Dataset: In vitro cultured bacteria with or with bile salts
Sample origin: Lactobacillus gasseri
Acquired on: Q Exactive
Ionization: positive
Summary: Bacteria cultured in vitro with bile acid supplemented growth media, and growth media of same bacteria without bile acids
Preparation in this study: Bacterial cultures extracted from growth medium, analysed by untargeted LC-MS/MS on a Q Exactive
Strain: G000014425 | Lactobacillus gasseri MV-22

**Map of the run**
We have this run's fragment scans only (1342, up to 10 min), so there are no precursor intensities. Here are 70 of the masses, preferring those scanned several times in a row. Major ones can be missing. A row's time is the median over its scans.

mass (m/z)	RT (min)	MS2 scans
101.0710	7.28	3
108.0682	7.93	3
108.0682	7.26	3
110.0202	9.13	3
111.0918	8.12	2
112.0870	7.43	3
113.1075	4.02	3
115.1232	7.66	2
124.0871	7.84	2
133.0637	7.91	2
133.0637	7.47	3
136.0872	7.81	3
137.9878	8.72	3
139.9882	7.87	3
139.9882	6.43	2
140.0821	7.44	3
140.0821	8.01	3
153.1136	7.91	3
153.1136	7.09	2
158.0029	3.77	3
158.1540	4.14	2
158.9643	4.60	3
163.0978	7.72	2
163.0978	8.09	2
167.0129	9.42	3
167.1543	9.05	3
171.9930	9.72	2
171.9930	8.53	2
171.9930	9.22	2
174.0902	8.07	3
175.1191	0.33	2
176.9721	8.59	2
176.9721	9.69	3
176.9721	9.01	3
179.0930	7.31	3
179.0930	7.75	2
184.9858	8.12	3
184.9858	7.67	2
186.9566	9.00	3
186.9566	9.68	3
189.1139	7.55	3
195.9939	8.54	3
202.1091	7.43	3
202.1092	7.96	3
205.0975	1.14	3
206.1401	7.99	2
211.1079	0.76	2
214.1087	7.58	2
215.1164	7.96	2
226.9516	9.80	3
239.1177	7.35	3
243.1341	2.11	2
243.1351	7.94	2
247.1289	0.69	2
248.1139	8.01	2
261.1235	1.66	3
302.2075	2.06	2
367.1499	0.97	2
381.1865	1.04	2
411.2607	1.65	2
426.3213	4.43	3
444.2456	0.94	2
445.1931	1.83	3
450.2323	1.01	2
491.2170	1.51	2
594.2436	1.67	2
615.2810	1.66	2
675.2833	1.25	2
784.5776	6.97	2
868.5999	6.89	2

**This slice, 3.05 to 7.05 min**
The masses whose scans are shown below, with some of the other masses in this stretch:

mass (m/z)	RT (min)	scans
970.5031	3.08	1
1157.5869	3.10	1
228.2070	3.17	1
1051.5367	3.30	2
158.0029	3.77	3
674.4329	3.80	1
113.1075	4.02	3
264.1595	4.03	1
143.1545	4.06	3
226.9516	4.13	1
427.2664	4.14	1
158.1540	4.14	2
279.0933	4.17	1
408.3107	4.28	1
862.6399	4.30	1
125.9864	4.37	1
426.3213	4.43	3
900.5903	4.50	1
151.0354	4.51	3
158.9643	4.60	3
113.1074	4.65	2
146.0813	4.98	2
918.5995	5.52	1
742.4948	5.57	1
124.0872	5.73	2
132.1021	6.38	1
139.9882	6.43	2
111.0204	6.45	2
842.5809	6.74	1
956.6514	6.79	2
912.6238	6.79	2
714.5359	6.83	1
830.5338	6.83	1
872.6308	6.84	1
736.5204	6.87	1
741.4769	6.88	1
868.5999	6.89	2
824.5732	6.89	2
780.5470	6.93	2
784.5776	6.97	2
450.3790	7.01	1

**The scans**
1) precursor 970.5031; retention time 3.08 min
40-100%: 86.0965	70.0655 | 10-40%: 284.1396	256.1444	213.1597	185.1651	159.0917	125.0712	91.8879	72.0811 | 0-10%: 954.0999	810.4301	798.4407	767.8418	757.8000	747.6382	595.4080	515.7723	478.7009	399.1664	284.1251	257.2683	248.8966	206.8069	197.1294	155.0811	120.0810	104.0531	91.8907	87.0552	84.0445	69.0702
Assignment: Likely formula C45H67N11O13 ([M+H]+, ion C45H68N11O13+). Confidence 0.89.

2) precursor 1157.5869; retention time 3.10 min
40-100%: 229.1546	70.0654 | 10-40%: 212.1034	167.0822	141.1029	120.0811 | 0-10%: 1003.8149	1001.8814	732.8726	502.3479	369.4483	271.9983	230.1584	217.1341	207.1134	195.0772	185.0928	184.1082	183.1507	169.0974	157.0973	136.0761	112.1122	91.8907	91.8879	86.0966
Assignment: Tentative composition C53H81N12O17+. Confidence 0.63.

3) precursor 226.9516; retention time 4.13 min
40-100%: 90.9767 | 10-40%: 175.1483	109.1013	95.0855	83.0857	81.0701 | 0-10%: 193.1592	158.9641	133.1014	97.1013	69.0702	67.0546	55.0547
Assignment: Reads as salt cluster ion. Confidence 0.95.

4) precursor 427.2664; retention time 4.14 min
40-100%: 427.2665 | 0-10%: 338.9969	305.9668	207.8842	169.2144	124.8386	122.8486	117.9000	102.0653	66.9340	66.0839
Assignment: Composition C21H40NaO7+; not identified further. Another ion of the same compound would help confirm this.

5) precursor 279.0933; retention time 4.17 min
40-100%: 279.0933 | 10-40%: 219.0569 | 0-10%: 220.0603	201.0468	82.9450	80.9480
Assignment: Tentative composition C18H16OP+.

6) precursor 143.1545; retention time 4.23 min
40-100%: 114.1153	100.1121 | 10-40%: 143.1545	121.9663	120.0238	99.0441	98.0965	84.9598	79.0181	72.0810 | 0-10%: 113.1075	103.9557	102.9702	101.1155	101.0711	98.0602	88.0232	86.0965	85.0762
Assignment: Likely formula C8H18N2 ([M+H]+, ion C8H19N2+). Confidence 0.73.

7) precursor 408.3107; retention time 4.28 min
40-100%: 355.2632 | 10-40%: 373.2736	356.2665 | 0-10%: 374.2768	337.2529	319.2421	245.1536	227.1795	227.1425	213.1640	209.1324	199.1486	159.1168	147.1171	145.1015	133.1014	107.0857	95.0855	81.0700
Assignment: Tentatively 7alpha-hydroxy-3-oxo-5beta-cholan-24-oate, CC(CCC(=O)O)C1CCC2C3C(O)CC4CC(=O)CCC4(C)C3CCC12C or a related isomer (C24H38O4, [M+NH4]+). Confidence 0.68. Class: Steroids and steroid derivatives.

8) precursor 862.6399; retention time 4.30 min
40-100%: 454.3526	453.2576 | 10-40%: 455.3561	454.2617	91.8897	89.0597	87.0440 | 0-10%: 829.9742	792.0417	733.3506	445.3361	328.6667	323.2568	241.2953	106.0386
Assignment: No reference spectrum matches. Formula: undetermined. By mass alone: 89.0597 C4H9O2+, 87.0440 C4H7O2+. Often a marker: 89.0597 (polyethylene glycol unit); isomers are possible.

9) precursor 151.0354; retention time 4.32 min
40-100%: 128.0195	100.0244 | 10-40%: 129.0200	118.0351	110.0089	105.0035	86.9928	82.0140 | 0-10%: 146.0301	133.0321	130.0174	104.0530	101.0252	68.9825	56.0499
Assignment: Likely magnesium adduct ion: MgC5H7N2O2+. Confidence 0.79.

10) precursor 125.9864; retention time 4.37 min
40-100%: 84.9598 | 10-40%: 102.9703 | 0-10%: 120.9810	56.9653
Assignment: Likely calcium adduct ion: CaC3H4NO2+. Confidence 0.65.

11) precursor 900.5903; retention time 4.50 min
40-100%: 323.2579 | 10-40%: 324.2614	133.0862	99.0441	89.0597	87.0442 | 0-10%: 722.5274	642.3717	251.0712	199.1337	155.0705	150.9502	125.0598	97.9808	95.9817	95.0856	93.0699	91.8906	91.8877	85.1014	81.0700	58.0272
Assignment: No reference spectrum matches. Formula: undetermined. By mass alone: 133.0862 C6H13O3+, 99.0441 C5H7O2+, 89.0597 C4H9O2+, 87.0442 C4H7O2+, 81.0700 C6H9+. Often a marker: 133.0862 (polyethylene glycol unit), 89.0597 (polyethylene glycol unit); isomers are possible.

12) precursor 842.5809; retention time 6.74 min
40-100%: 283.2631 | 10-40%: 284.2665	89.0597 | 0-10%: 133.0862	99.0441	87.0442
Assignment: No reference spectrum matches. Formula: undetermined. By mass alone: 133.0862 C6H13O3+, 99.0441 C5H7O2+, 89.0597 C4H9O2+, 87.0442 C4H7O2+. Often a marker: 89.0597 (polyethylene glycol unit); isomers are possible.

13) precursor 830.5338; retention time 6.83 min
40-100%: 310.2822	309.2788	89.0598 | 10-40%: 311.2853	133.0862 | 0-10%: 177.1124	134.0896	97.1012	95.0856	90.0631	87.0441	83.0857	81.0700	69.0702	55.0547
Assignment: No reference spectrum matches. Formula: undetermined. By mass alone: 133.0862 C6H13O3+, 95.0856 C7H11+, 89.0598 C4H9O2+, 87.0441 C4H7O2+, 69.0702 C5H9+. Often a marker: 133.0862 (polyethylene glycol unit), 89.0598 (polyethylene glycol unit); isomers are possible.

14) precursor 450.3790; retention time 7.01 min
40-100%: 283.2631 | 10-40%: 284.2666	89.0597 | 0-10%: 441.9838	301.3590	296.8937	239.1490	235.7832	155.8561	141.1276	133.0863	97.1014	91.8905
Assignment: Composition C24H52NO6+; not identified further. Much of the strong signal is not assigned to this ion.

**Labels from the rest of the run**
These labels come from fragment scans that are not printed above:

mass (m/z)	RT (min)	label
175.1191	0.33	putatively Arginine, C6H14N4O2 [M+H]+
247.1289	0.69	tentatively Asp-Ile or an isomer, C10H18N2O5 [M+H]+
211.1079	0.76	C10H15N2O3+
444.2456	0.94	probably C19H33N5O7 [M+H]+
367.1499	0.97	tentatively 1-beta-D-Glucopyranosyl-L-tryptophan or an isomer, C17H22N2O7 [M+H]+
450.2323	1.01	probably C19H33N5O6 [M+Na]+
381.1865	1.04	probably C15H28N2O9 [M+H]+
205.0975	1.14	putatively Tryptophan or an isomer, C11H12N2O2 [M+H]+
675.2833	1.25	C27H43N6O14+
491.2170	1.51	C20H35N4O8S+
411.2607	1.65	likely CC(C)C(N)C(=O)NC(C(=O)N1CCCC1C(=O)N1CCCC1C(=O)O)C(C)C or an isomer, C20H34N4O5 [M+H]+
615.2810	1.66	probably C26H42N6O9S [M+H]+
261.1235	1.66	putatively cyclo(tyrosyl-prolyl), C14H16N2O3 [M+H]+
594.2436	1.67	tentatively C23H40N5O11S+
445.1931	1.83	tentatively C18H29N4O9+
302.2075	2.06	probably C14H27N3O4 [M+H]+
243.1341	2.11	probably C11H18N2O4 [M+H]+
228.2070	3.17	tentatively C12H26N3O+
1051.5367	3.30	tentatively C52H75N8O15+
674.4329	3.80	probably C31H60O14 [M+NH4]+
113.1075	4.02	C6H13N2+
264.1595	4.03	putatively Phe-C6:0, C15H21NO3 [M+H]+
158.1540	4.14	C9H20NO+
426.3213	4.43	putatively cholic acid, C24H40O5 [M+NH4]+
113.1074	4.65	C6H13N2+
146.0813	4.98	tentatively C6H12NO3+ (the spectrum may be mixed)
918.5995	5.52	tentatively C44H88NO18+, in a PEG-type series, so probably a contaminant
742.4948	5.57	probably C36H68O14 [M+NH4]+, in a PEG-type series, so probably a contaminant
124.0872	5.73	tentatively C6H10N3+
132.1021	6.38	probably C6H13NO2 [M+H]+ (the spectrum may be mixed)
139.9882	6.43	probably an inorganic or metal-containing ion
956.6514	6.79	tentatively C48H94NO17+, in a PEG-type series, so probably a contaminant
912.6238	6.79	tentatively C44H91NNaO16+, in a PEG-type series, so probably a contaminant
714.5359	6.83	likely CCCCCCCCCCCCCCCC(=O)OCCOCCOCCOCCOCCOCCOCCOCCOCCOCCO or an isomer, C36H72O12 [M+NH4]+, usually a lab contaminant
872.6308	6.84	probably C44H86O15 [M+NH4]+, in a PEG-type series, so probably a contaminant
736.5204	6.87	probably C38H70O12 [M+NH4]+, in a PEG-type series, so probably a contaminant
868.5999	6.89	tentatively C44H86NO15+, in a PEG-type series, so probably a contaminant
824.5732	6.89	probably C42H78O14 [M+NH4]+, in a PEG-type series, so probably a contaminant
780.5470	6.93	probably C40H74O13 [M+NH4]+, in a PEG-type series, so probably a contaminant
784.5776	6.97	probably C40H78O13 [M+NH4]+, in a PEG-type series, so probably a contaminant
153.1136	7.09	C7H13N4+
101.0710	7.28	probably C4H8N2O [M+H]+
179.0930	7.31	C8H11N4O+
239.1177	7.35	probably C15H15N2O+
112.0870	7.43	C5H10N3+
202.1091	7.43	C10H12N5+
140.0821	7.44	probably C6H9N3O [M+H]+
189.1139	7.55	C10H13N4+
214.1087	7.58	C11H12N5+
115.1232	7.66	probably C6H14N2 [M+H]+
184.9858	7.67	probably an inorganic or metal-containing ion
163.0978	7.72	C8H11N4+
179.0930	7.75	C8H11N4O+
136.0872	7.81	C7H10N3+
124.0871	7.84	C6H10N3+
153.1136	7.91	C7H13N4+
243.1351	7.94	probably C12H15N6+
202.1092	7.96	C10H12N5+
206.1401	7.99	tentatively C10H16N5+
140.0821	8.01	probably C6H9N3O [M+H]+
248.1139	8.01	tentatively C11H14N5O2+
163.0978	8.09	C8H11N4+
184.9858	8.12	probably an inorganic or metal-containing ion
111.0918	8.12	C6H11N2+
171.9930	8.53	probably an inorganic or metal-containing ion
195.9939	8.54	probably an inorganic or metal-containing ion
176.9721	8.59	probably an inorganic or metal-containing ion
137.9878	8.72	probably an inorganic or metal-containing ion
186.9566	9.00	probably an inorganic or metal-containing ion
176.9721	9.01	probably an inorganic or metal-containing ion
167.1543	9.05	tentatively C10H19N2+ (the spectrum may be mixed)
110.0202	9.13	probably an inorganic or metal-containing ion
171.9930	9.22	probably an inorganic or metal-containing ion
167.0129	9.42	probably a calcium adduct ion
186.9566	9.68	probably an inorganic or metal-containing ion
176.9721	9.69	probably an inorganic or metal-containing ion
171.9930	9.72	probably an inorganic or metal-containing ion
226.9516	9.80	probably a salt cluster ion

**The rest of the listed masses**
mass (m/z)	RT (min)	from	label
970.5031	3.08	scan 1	probably C45H67N11O13 [M+H]+
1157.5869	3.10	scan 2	tentatively C53H81N12O17+
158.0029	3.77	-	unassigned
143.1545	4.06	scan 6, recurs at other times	probably C8H18N2 [M+H]+ (perhaps background, or a peak's tail)
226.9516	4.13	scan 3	probably a salt cluster ion
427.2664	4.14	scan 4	probably C21H40NaO7+
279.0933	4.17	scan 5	tentatively C18H16OP+
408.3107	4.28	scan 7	tentatively 7alpha-hydroxy-3-oxo-5beta-cholan-24-oate or an isomer, C24H38O4 [M+NH4]+
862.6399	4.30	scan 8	unassigned
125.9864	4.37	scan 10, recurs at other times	probably a calcium adduct ion (perhaps background, or a peak's tail)
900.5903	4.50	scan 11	unassigned
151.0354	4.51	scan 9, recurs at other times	probably a magnesium adduct ion (perhaps background, or a peak's tail)
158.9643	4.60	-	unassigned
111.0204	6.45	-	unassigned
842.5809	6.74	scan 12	unassigned
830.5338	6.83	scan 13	unassigned
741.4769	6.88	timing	probably [M+Na]+ of the molecule that gives 736.5204 (C38H70O12), in a PEG-type series, so probably a contaminant
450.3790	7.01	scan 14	probably C24H52NO6+ (the spectrum may be mixed)
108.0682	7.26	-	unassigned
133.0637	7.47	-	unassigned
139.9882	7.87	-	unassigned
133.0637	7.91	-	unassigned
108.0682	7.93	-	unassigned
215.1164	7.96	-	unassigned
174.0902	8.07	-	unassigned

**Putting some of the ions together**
- At 6.87 min, 2 masses probably come from one molecule, C38H70O12, in a PEG-type series, so probably a contaminant: 736.5204 [M+NH4]+ and 741.4769 [M+Na]+.